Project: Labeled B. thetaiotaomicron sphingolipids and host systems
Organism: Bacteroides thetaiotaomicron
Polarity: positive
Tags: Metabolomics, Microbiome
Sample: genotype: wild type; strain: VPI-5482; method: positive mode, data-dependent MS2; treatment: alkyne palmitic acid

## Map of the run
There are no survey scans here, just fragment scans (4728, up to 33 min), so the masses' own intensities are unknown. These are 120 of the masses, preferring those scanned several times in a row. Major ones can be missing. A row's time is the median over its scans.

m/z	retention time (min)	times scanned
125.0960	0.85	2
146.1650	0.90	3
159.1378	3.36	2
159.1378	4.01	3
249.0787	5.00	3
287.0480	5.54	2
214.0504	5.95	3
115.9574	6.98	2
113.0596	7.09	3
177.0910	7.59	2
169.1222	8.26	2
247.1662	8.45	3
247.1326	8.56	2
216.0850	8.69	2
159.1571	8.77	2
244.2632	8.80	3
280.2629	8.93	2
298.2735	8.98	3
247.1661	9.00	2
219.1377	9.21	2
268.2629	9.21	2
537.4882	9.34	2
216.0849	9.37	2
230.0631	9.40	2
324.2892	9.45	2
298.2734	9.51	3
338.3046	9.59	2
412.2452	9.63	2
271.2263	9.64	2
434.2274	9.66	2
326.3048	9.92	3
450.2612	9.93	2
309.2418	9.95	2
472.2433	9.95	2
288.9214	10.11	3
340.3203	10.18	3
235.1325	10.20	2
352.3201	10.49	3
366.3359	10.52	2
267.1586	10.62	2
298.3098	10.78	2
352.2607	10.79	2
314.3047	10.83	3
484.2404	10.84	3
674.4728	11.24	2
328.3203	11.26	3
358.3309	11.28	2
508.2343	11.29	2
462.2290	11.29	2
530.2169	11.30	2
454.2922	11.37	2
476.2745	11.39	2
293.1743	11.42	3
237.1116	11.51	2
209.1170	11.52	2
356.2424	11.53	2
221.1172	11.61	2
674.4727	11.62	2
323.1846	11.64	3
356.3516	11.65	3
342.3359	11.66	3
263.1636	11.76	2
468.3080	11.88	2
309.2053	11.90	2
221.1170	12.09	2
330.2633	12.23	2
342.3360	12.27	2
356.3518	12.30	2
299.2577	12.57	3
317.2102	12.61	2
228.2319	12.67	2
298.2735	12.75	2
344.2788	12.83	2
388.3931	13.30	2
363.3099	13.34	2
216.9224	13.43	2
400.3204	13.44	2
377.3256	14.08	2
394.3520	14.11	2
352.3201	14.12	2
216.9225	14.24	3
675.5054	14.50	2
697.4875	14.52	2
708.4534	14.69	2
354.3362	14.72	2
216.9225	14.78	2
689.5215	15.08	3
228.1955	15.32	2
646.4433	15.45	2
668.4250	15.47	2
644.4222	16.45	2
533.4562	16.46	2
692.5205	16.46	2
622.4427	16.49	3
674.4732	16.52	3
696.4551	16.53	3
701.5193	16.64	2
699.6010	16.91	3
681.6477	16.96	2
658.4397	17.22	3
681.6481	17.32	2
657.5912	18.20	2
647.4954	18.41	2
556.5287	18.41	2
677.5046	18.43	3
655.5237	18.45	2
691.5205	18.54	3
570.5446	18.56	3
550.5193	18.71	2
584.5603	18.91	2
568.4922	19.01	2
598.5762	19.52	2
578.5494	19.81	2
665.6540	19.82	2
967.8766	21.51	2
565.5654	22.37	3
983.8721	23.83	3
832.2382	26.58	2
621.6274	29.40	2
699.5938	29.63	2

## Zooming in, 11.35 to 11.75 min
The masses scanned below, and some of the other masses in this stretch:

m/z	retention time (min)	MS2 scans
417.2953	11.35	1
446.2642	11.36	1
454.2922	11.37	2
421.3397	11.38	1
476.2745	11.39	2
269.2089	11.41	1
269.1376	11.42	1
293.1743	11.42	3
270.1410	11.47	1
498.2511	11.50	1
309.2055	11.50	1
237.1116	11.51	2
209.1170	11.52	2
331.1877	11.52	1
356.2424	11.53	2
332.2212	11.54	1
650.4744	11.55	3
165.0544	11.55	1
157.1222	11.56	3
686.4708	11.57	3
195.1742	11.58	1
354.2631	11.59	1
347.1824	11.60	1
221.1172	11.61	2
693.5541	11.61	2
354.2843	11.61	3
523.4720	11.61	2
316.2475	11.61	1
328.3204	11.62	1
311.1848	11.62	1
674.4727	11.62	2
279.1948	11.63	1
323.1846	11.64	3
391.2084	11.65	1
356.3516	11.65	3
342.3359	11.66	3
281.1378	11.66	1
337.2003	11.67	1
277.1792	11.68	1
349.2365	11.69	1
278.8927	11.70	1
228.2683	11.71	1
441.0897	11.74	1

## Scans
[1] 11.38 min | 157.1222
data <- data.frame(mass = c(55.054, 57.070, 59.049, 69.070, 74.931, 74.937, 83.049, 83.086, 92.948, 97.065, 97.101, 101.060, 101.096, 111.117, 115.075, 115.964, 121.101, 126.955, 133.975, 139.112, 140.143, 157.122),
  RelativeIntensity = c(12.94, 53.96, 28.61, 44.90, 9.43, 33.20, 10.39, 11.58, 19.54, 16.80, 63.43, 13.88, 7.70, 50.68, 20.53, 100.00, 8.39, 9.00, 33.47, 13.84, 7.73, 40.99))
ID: Likely formula C9H16O2 ([M+H]+, ion C9H17O2+).
Fragment ions:
- m/z 55.054 C4H7+
- m/z 57.070 C4H9+
- m/z 59.049 C3H7O+ (loss of C6H10O)
- m/z 69.070 C5H9+ (loss of C4H8O2)
- m/z 83.049 C5H7O+ (loss of C4H10O)
- m/z 83.086 C6H11+ (loss of C3H6O2)
- m/z 97.065 C6H9O+ (loss of C3H8O)
- m/z 97.101 C7H13+ (loss of C2H4O2)
- m/z 101.060 C5H9O2+ (loss of C4H8)
- m/z 101.096 C6H13O+ (loss of C3H4O)
- m/z 111.117 C8H15+ (loss of CH2O2)
- m/z 115.075 C6H11O2+ (loss of C3H6)
- m/z 121.101 C9H13+ (loss of 2 H2O)
- m/z 139.112 C9H15O+ (loss of H2O)
- m/z 157.122 precursor

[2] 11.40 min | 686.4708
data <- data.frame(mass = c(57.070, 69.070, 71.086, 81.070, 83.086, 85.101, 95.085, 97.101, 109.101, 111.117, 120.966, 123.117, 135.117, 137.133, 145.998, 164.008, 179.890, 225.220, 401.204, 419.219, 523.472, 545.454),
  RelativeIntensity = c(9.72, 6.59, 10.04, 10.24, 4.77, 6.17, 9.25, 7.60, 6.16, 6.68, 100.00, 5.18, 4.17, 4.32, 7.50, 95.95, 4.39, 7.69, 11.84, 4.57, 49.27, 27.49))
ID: The ion is C35H70NNaO8P+. Class: Glycerophospholipids.
Fragment ions:
- m/z 57.070 C4H9+
- m/z 69.070 C5H9+
- m/z 71.086 C5H11+
- m/z 81.070 C6H9+
- m/z 83.086 C6H11+
- m/z 85.101 C6H13+
- m/z 95.085 C7H11+
- m/z 97.101 C7H13+
- m/z 109.101 C8H13+
- m/z 111.117 C8H15+
- m/z 123.117 C9H15+
- m/z 135.117 C10H15+
- m/z 137.133 C10H17+
- m/z 145.998 C2H6NNaO3P+
- m/z 164.008 C2H8NNaO4P+
- m/z 225.220 C15H29O+
- m/z 419.219 C20H36O7P+
- m/z 523.472 C33H63O4+
- m/z 545.454 C33H62NaO4+

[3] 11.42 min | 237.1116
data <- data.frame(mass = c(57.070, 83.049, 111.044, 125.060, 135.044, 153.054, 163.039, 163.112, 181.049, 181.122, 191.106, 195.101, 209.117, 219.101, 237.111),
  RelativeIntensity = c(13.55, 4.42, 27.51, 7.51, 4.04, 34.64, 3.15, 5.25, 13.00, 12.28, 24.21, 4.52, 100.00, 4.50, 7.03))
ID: The ion is C13H17O4+.
Fragment ions:
- m/z 57.070 C4H9+
- m/z 83.049 C5H7O+
- m/z 111.044 C6H7O2+
- m/z 125.060 C7H9O2+
- m/z 135.044 C8H7O2+
- m/z 153.054 C8H9O3+ (loss of C5H8O)
- m/z 163.112 C11H15O+ (loss of C2H2O3)
- m/z 181.049 C9H9O4+ (loss of C4H8)
- m/z 181.122 C11H17O2+ (loss of C2O2)
- m/z 191.106 C12H15O2+ (loss of CH2O2)
- m/z 195.101 C11H15O3+ (loss of C2H2O)
- m/z 209.117 C12H17O3+ (loss of CO)
- m/z 219.101 C13H15O3+ (loss of H2O)
- m/z 237.111 precursor

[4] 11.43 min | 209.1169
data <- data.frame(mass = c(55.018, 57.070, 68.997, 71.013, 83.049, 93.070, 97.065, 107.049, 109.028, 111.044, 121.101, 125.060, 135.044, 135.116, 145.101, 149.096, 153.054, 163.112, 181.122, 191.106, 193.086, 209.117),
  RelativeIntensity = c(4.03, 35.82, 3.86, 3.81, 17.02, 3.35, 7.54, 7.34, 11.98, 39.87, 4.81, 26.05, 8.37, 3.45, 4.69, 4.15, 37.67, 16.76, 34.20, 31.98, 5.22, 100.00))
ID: The ion is C12H17O3+.
Fragment ions:
- m/z 55.018 C3H3O+
- m/z 57.070 C4H9+
- m/z 68.997 C3HO2+
- m/z 71.013 C3H3O2+
- m/z 83.049 C5H7O+
- m/z 93.070 C7H9+
- m/z 97.065 C6H9O+
- m/z 107.049 C7H7O+
- m/z 109.028 C6H5O2+
- m/z 111.044 C6H7O2+ (loss of C6H10O)
- m/z 121.101 C9H13+ (loss of C3H4O3)
- m/z 125.060 C7H9O2+ (loss of C5H8O)
- m/z 135.044 C8H7O2+ (loss of C4H10O)
- m/z 135.116 C10H15+ (loss of C2H2O3)
- m/z 145.101 C11H13+ (loss of CH2O2 + H2O)
- m/z 149.096 C10H13O+ (loss of C2H4O2)
- m/z 153.054 C8H9O3+ (loss of C4H8)
- m/z 163.112 C11H15O+ (loss of CH2O2)
- m/z 181.122 C11H17O2+ (loss of CO)
- m/z 191.106 C12H15O2+ (loss of H2O)
- m/z 193.086 C11H13O3+ (loss of CH4)
- m/z 209.117 precursor

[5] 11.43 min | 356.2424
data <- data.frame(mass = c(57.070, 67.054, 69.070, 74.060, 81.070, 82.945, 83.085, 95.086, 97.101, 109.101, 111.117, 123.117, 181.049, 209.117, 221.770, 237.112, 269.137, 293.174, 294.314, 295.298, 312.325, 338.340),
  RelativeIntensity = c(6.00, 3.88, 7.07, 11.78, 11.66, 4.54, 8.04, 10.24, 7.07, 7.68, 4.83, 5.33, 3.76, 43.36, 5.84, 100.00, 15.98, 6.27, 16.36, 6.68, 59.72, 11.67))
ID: Small ions: 123.117 C9H15+, 109.101 C8H13+, 97.101 C7H13+, 95.086 C7H11+, 83.085 C6H11+, 81.070 C6H9+, 74.060 C3H8NO+, 69.070 C5H9+, 57.070 C4H9+.

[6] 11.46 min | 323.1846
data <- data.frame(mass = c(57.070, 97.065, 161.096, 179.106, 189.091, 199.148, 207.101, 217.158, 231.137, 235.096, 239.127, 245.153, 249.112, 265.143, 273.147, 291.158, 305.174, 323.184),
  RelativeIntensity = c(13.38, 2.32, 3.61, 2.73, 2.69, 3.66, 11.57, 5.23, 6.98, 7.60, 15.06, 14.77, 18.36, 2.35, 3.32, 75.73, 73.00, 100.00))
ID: Likely formula C18H26O5 ([M+H]+, ion C18H27O5+).
Fragment ions:
- m/z 57.070 C4H9+
- m/z 161.096 C11H13O+
- m/z 199.148 C15H19+
- m/z 207.101 C12H15O3+
- m/z 217.158 C15H21O+
- m/z 231.137 C15H19O2+ (loss of C3H8O3)
- m/z 235.096 C13H15O4+ (loss of C5H12O)
- m/z 239.127 C13H19O4+ (loss of C5H8O)
- m/z 245.153 C16H21O2+ (loss of C2H6O3)
- m/z 249.112 C14H17O4+ (loss of C4H10O)
- m/z 273.147 C17H21O3+
- m/z 291.158 C17H23O4+ (loss of CH4O)
- m/z 305.174 C18H25O4+ (loss of H2O)
- m/z 323.184 precursor

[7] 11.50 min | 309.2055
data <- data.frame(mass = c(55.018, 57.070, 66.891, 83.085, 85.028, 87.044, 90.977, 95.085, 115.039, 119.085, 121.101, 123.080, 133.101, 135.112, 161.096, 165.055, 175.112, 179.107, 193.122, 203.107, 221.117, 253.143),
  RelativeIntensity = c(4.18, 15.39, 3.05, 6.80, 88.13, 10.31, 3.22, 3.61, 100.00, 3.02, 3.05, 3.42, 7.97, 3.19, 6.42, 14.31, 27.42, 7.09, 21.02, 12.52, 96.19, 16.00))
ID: Likely formula C18H28O4 ([M+H]+, ion C18H29O4+).
Fragment ions:
- m/z 55.018 C3H3O+
- m/z 57.070 C4H9+
- m/z 83.085 C6H11+
- m/z 85.028 C4H5O2+
- m/z 87.044 C4H7O2+
- m/z 115.039 C5H7O3+
- m/z 133.101 C10H13+
- m/z 161.096 C11H13O+
- m/z 165.055 C9H9O3+
- m/z 175.112 C12H15O+
- m/z 179.107 C11H15O2+
- m/z 193.122 C12H17O2+
- m/z 221.117 C13H17O3+ (loss of C5H12O)
- m/z 253.143 C14H21O4+ (loss of C4H8)

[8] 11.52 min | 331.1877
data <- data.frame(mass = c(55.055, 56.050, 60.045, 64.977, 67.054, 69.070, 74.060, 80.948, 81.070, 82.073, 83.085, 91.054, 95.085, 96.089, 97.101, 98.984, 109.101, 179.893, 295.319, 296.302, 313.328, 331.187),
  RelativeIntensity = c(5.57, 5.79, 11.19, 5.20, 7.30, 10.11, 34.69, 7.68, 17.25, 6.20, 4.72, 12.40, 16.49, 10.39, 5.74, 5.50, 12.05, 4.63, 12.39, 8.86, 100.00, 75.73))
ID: Appears at about the same time as scan 7, and together they fit one molecule, C18H28O4, as [M+H]+ there and [M+Na]+ here. So this ion is probably C18H28NaO4+.

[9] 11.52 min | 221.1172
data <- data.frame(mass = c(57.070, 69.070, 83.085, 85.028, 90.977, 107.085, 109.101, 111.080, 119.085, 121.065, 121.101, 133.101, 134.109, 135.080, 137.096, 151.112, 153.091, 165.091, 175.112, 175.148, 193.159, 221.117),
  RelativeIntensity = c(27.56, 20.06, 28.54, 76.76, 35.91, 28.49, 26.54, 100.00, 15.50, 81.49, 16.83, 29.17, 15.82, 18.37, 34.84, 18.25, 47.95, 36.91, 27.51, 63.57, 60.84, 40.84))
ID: Likely formula C13H16O3 ([M+H]+, ion C13H17O3+).
Fragment ions:
- m/z 57.070 C4H9+
- m/z 69.070 C5H9+
- m/z 83.085 C6H11+
- m/z 85.028 C4H5O2+
- m/z 107.085 C8H11+
- m/z 109.101 C8H13+
- m/z 111.080 C7H11O+
- m/z 119.085 C9H11+
- m/z 121.065 C8H9O+
- m/z 121.101 C9H13+
- m/z 133.101 C10H13+ (loss of C3H4O3)
- m/z 134.109 C10H14+•
- m/z 135.080 C9H11O+ (loss of C4H6O2)
- m/z 137.096 C9H13O+ (loss of C4H4O2)
- m/z 151.112 C10H15O+ (loss of C3H2O2)
- m/z 153.091 C9H13O2+ (loss of C4H4O)
- m/z 165.091 C10H13O2+ (loss of C3H4O)
- m/z 175.112 C12H15O+ (loss of CH2O2)
- m/z 221.117 precursor

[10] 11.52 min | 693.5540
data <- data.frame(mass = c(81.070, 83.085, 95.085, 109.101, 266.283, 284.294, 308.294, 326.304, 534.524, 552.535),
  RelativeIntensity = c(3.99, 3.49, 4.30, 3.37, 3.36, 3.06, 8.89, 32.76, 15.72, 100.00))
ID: Likely formula C37H77N2O7P ([M+H]+, ion C37H78N2O7P+).
Fragment ions:
- m/z 95.085 C7H11+
- m/z 308.294 C20H38NO+
- m/z 326.304 C20H40NO2+
- m/z 534.524 C35H68NO2+
- m/z 552.535 C35H70NO3+

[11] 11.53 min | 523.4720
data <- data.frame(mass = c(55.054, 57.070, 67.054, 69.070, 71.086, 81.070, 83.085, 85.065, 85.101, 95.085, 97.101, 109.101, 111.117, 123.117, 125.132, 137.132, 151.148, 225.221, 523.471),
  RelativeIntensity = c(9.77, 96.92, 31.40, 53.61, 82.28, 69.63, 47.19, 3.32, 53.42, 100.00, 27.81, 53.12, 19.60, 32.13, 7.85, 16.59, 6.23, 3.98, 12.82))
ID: The ion is C33H63O4+.
Fragment ions:
- m/z 55.054 C4H7+
- m/z 57.070 C4H9+
- m/z 67.054 C5H7+
- m/z 69.070 C5H9+
- m/z 71.086 C5H11+
- m/z 81.070 C6H9+
- m/z 83.085 C6H11+
- m/z 85.101 C6H13+
- m/z 95.085 C7H11+
- m/z 97.101 C7H13+
- m/z 109.101 C8H13+
- m/z 111.117 C8H15+
- m/z 123.117 C9H15+
- m/z 125.132 C9H17+
- m/z 137.132 C10H17+
- m/z 151.148 C11H19+
- m/z 523.471 precursor

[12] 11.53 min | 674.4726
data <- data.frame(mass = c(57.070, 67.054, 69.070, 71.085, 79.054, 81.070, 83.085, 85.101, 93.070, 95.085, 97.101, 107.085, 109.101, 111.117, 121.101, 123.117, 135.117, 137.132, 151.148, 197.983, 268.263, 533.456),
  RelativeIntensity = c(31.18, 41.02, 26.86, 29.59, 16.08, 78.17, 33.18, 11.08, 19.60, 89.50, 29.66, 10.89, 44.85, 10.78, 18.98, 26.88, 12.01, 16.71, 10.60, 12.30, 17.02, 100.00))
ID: [M+H]+ of PE 31:2, C36H68NO8P (rule-based lipid annotation).
Fragment ions:
- m/z 57.070 C4H9+
- m/z 67.054 C5H7+
- m/z 69.070 C5H9+
- m/z 71.085 C5H11+
- m/z 79.054 C6H7+
- m/z 81.070 C6H9+
- m/z 83.085 C6H11+
- m/z 85.101 C6H13+
- m/z 93.070 C7H9+
- m/z 95.085 C7H11+
- m/z 97.101 C7H13+
- m/z 107.085 C8H11+
- m/z 109.101 C8H13+
- m/z 111.117 C8H15+
- m/z 121.101 C9H13+
- m/z 123.117 C9H15+
- m/z 135.117 C10H15+
- m/z 137.132 C10H17+
- m/z 151.148 C11H19+
- m/z 268.263 C17H34NO+
- m/z 533.456 C34H61O4+

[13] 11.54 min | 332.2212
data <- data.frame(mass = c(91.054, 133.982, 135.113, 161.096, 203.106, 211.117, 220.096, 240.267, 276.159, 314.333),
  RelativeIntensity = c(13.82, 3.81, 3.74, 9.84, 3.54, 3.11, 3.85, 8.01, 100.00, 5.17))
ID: Ion formula probably C20H30NO3+.
Fragment ions:
- m/z 91.054 C7H7+
- m/z 161.096 C11H13O+
- m/z 276.159 C16H22NO3+ (loss of C4H8)

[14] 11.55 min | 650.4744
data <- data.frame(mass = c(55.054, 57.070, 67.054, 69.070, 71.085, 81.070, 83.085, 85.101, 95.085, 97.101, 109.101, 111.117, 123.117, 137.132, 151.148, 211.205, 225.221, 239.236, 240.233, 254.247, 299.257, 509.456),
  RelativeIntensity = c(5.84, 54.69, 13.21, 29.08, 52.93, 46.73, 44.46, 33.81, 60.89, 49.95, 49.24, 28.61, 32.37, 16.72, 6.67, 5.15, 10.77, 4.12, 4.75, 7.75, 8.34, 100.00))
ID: Fragments are those of a phosphatidylethanolamine. Mass fits PE 29:0, C34H68NO8P, as [M+H]+.
Fragment ions:
- m/z 55.054 C4H7+
- m/z 57.070 C4H9+
- m/z 67.054 C5H7+
- m/z 69.070 C5H9+
- m/z 71.085 C5H11+
- m/z 81.070 C6H9+
- m/z 83.085 C6H11+
- m/z 85.101 C6H13+
- m/z 95.085 C7H11+
- m/z 97.101 C7H13+
- m/z 109.101 C8H13+
- m/z 111.117 C8H15+
- m/z 123.117 C9H15+
- m/z 137.132 C10H17+
- m/z 151.148 C11H19+
- m/z 211.205 C14H27O+
- m/z 225.221 C15H29O+
- m/z 239.236 C16H31O+
- m/z 240.233 C15H30NO+
- m/z 254.247 C16H32NO+
- m/z 299.257 C18H35O3+
- m/z 509.456 C32H61O4+

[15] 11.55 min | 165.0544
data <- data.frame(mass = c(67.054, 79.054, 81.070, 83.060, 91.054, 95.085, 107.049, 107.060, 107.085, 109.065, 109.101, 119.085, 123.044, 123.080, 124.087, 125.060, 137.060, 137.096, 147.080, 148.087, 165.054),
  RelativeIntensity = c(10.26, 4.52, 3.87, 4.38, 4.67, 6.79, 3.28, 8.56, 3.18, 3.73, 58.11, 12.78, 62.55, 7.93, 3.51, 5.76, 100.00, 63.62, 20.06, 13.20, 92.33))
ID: Ion formula probably C9H9O3+.
Fragment ions:
- m/z 67.054 C5H7+ (loss of C4H2O3)
- m/z 79.054 C6H7+ (loss of C3H2O3)
- m/z 91.054 C7H7+ (loss of C2H2O3)
- m/z 123.044 C7H7O2+ (loss of C2H2O)
- m/z 137.060 C8H9O2+ (loss of CO)
- m/z 165.054 precursor

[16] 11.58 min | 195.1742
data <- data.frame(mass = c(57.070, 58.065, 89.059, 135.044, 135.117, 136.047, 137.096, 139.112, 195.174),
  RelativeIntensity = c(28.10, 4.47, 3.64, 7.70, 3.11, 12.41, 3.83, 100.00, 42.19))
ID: The ion is C13H23O+.
Fragment ions:
- m/z 57.070 C4H9+
- m/z 139.112 C9H15O+ (loss of C4H8)
- m/z 195.174 precursor

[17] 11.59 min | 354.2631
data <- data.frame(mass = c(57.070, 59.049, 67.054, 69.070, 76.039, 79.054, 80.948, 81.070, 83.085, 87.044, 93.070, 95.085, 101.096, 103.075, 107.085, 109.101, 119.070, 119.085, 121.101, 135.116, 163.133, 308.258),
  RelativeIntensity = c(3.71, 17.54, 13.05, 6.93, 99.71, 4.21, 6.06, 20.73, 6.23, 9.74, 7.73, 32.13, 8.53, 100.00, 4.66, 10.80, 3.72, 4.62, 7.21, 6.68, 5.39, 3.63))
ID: The ion is C20H36NO4+.
Fragment ions:
- m/z 59.049 C3H7O+
- m/z 67.054 C5H7+
- m/z 69.070 C5H9+
- m/z 76.039 C2H6NO2+
- m/z 79.054 C6H7+
- m/z 81.070 C6H9+
- m/z 83.085 C6H11+
- m/z 87.044 C4H7O2+
- m/z 93.070 C7H9+
- m/z 95.085 C7H11+
- m/z 101.096 C6H13O+
- m/z 103.075 C5H11O2+
- m/z 107.085 C8H11+
- m/z 109.101 C8H13+
- m/z 119.085 C9H11+
- m/z 121.101 C9H13+
- m/z 135.116 C10H15+
- m/z 163.133 C8H19O3+

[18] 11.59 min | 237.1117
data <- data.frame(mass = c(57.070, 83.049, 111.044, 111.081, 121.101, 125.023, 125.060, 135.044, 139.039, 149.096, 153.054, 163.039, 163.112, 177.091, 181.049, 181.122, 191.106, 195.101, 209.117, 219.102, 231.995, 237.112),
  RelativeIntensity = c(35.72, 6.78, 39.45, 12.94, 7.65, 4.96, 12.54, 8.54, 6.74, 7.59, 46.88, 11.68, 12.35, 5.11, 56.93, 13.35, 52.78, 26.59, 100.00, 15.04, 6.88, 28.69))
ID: The ion is C13H17O4+.
Fragment ions:
- m/z 57.070 C4H9+
- m/z 83.049 C5H7O+
- m/z 111.044 C6H7O2+
- m/z 111.081 C7H11O+
- m/z 121.101 C9H13+
- m/z 125.023 C6H5O3+
- m/z 125.060 C7H9O2+
- m/z 135.044 C8H7O2+
- m/z 139.039 C7H7O3+ (loss of C6H10O)
- m/z 149.096 C10H13O+ (loss of C3H4O3)
- m/z 153.054 C8H9O3+ (loss of C5H8O)
- m/z 163.039 C9H7O3+ (loss of C4H10O)
- m/z 163.112 C11H15O+ (loss of C2H2O3)
- m/z 177.091 C11H13O2+ (loss of C2H4O2)
- m/z 181.049 C9H9O4+ (loss of C4H8)
- m/z 181.122 C11H17O2+ (loss of C2O2)
- m/z 191.106 C12H15O2+ (loss of CH2O2)
- m/z 195.101 C11H15O3+ (loss of C2H2O)
- m/z 209.117 C12H17O3+ (loss of CO)
- m/z 219.102 C13H15O3+ (loss of H2O)
- m/z 237.112 precursor

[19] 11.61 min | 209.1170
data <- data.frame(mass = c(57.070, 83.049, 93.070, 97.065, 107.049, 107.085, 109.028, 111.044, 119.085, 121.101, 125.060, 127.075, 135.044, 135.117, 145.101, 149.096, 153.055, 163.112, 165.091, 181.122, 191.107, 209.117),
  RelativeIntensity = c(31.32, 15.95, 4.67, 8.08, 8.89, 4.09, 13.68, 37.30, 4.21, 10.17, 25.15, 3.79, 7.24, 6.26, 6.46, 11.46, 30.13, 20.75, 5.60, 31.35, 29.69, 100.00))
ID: The ion is C12H17O3+.
Fragment ions:
- m/z 57.070 C4H9+
- m/z 83.049 C5H7O+
- m/z 93.070 C7H9+
- m/z 97.065 C6H9O+
- m/z 107.049 C7H7O+
- m/z 107.085 C8H11+
- m/z 109.028 C6H5O2+
- m/z 111.044 C6H7O2+ (loss of C6H10O)
- m/z 119.085 C9H11+ (loss of C3H6O3)
- m/z 121.101 C9H13+ (loss of C3H4O3)
- m/z 125.060 C7H9O2+ (loss of C5H8O)
- m/z 127.075 C7H11O2+ (loss of C5H6O)
- m/z 135.044 C8H7O2+ (loss of C4H10O)
- m/z 135.117 C10H15+ (loss of C2H2O3)
- m/z 145.101 C11H13+ (loss of CH2O2 + H2O)
- m/z 149.096 C10H13O+ (loss of C2H4O2)
- m/z 153.055 C8H9O3+ (loss of C4H8)
- m/z 163.112 C11H15O+ (loss of CH2O2)
- m/z 165.091 C10H13O2+ (loss of C2H4O)
- m/z 181.122 C11H17O2+ (loss of CO)
- m/z 191.107 C12H15O2+ (loss of H2O)
- m/z 209.117 precursor

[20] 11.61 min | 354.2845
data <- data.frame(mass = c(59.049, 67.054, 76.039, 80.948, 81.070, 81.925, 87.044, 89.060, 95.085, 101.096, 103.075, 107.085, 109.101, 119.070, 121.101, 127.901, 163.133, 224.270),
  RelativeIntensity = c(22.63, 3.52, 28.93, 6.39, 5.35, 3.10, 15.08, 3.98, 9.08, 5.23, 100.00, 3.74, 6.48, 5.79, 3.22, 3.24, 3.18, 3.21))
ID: The ion is C17H40NO6+.
Fragment ions:
- m/z 59.049 C3H7O+
- m/z 81.070 C6H9+
- m/z 87.044 C4H7O2+
- m/z 95.085 C7H11+
- m/z 101.096 C6H13O+
- m/z 103.075 C5H11O2+
- m/z 109.101 C8H13+
- m/z 119.070 C5H11O3+

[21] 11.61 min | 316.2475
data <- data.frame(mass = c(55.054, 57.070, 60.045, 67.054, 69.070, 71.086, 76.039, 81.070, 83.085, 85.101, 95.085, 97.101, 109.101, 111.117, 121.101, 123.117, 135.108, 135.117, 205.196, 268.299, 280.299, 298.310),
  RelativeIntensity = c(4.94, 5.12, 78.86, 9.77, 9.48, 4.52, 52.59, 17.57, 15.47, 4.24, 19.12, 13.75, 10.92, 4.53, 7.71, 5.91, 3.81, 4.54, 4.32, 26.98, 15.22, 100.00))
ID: Ion formula probably C17H34NO4+.
Fragment ions:
- m/z 55.054 C4H7+
- m/z 57.070 C4H9+
- m/z 60.045 C2H6NO+
- m/z 67.054 C5H7+
- m/z 69.070 C5H9+
- m/z 71.086 C5H11+
- m/z 76.039 C2H6NO2+
- m/z 81.070 C6H9+
- m/z 83.085 C6H11+
- m/z 85.101 C6H13+
- m/z 95.085 C7H11+
- m/z 97.101 C7H13+
- m/z 109.101 C8H13+
- m/z 111.117 C8H15+
- m/z 121.101 C9H13+
- m/z 123.117 C9H15+
- m/z 135.117 C10H15+
- m/z 205.196 C15H25+

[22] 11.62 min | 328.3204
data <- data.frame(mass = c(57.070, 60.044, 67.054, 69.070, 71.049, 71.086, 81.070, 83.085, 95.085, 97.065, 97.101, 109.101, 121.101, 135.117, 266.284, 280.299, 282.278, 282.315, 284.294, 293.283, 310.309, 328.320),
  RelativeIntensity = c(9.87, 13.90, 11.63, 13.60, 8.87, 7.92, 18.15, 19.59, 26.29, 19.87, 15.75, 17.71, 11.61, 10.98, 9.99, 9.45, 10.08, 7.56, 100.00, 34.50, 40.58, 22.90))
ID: Likely formula C20H41NO2 ([M+H]+, ion C20H42NO2+).
Fragment ions:
- m/z 57.070 C4H9+
- m/z 60.044 C2H6NO+
- m/z 67.054 C5H7+
- m/z 69.070 C5H9+
- m/z 71.049 C4H7O+
- m/z 71.086 C5H11+
- m/z 81.070 C6H9+
- m/z 83.085 C6H11+
- m/z 95.085 C7H11+
- m/z 97.065 C6H9O+
- m/z 97.101 C7H13+
- m/z 109.101 C8H13+
- m/z 121.101 C9H13+
- m/z 135.117 C10H15+
- m/z 266.284 C18H36N+ (loss of C2H6O2)
- m/z 280.299 C19H38N+ (loss of CH4O2)
- m/z 282.278 C18H36NO+ (loss of C2H6O)
- m/z 282.315 C19H40N+ (loss of CH2O2)
- m/z 284.294 C18H38NO+ (loss of C2H4O)
- m/z 293.283 C20H37O+ (loss of H2O + NH3)
- m/z 310.309 C20H40NO+ (loss of H2O)
- m/z 328.320 precursor

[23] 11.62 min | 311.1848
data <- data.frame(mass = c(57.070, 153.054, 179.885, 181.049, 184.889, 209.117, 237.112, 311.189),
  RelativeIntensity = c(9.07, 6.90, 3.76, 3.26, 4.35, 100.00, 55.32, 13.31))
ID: Likely formula C17H26O5 ([M+H]+, ion C17H27O5+).
Fragment ions:
- m/z 57.070 C4H9+
- m/z 153.054 C8H9O3+
- m/z 209.117 C12H17O3+
- m/z 237.112 C13H17O4+ (loss of C4H10O)

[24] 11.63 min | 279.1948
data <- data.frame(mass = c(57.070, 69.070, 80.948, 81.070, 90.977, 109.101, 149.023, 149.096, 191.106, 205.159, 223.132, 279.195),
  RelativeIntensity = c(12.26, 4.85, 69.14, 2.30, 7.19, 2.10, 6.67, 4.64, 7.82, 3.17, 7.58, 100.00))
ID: Ion formula probably C17H27O3+. This spectrum alone may not be enough to confirm it.

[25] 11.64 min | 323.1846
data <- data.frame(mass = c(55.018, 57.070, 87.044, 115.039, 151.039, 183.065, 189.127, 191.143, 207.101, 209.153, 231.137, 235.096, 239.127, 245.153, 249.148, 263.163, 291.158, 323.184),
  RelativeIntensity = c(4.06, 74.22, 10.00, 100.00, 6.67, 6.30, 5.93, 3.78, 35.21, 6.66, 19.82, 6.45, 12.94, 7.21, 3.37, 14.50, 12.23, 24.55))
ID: Likely formula C18H26O5 ([M+H]+, ion C18H27O5+).
Fragment ions:
- m/z 55.018 C3H3O+
- m/z 57.070 C4H9+
- m/z 87.044 C4H7O2+
- m/z 115.039 C5H7O3+
- m/z 151.039 C8H7O3+
- m/z 183.065 C9H11O4+
- m/z 189.127 C13H17O+
- m/z 207.101 C12H15O3+
- m/z 209.153 C13H21O2+
- m/z 231.137 C15H19O2+ (loss of C3H8O3)
- m/z 235.096 C13H15O4+ (loss of C5H12O)
- m/z 239.127 C13H19O4+ (loss of C5H8O)
- m/z 245.153 C16H21O2+ (loss of C2H6O3)
- m/z 263.163 C16H23O3+ (loss of C2H4O2)
- m/z 291.158 C17H23O4+ (loss of CH4O)
- m/z 323.184 precursor

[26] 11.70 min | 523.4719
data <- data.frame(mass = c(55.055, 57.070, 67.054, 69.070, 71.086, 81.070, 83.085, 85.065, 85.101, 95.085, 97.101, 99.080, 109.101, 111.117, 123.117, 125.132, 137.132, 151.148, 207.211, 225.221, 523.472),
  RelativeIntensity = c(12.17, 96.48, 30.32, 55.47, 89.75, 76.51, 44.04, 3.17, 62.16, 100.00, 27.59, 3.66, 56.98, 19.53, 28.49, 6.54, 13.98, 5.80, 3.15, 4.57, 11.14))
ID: The ion is C33H63O4+. Class: Glycerolipids.
Fragment ions:
- m/z 55.055 C4H7+
- m/z 57.070 C4H9+
- m/z 67.054 C5H7+
- m/z 69.070 C5H9+
- m/z 71.086 C5H11+
- m/z 81.070 C6H9+
- m/z 83.085 C6H11+
- m/z 85.101 C6H13+
- m/z 95.085 C7H11+
- m/z 97.101 C7H13+
- m/z 109.101 C8H13+
- m/z 111.117 C8H15+
- m/z 123.117 C9H15+
- m/z 125.132 C9H17+
- m/z 137.132 C10H17+
- m/z 151.148 C11H19+
- m/z 225.221 C15H29O+
- m/z 523.472 precursor

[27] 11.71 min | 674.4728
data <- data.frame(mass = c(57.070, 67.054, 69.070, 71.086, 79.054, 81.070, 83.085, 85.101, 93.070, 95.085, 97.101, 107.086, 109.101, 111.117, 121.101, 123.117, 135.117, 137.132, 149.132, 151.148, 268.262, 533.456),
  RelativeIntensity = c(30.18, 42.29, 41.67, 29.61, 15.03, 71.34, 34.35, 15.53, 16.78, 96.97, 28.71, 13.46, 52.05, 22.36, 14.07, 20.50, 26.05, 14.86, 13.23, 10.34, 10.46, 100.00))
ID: Fragments are those of a phosphatidylethanolamine. Mass fits PE 31:2, C36H68NO8P, as [M+H]+. Only the total of carbons and double bonds is known.
Fragment ions:
- m/z 57.070 C4H9+
- m/z 67.054 C5H7+
- m/z 69.070 C5H9+
- m/z 71.086 C5H11+
- m/z 79.054 C6H7+
- m/z 81.070 C6H9+
- m/z 83.085 C6H11+
- m/z 85.101 C6H13+
- m/z 93.070 C7H9+
- m/z 95.085 C7H11+
- m/z 97.101 C7H13+
- m/z 107.086 C8H11+
- m/z 109.101 C8H13+
- m/z 111.117 C8H15+
- m/z 121.101 C9H13+
- m/z 123.117 C9H15+
- m/z 135.117 C10H15+
- m/z 137.132 C10H17+
- m/z 149.132 C11H17+
- m/z 151.148 C11H19+
- m/z 533.456 C34H61O4+

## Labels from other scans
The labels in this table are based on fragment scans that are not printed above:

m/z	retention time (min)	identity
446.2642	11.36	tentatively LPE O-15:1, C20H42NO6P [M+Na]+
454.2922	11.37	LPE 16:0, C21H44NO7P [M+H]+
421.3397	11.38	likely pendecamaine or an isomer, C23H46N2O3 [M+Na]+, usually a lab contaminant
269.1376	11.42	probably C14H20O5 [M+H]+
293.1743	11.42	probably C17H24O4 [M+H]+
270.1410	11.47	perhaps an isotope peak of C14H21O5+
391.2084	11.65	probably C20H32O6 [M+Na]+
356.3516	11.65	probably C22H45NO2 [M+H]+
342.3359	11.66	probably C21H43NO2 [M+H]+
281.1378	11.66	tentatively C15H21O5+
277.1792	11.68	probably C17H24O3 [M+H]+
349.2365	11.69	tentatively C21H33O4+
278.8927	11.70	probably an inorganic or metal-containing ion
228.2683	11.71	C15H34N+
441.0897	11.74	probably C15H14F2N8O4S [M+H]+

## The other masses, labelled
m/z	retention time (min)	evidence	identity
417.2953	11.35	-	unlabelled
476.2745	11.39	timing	probably [M+Na]+ of the molecule that gives 454.2922 (LPE 16:0)
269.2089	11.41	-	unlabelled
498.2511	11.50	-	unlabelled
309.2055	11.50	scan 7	probably C18H28O4 [M+H]+
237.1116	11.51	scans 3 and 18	C13H17O4+
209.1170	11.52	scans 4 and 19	C12H17O3+
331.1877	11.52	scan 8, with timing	probably [M+Na]+ of the molecule that gives 309.2055 (C18H28O4)
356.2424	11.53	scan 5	unlabelled
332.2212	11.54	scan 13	tentatively C20H30NO3+
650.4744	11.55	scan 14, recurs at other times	PE 29:0, C34H68NO8P [M+H]+ (perhaps background, or a peak's tail)
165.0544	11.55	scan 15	tentatively C9H9O3+
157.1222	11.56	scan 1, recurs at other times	probably C9H16O2 [M+H]+ (perhaps background, or a peak's tail)
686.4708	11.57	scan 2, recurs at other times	C35H70NNaO8P+ (perhaps background, or a peak's tail)
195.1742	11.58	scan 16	C13H23O+
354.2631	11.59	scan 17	C20H36NO4+
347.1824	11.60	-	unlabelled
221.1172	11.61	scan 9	probably C13H16O3 [M+H]+
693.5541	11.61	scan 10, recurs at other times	probably C37H77N2O7P [M+H]+ (perhaps background, or a peak's tail)
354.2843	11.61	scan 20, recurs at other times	C17H40NO6+ (perhaps background, or a peak's tail)
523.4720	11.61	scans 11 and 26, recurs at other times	C33H63O4+ (perhaps background, or a peak's tail)
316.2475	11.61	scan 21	tentatively C17H34NO4+
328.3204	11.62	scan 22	probably C20H41NO2 [M+H]+
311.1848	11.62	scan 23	probably C17H26O5 [M+H]+
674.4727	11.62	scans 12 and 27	PE 31:2, C36H68NO8P [M+H]+
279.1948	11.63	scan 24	tentatively C17H27O3+
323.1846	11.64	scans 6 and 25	probably C18H26O5 [M+H]+
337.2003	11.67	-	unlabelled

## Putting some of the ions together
- At 11.37 min, 2 masses probably come from one molecule, LPE 16:0 (C21H44NO7P): 454.2922 [M+H]+ and 476.2745 [M+Na]+.
- At 11.50 min, 2 masses probably come from one molecule, C18H28O4: 309.2055 [M+H]+ and 331.1877 [M+Na]+.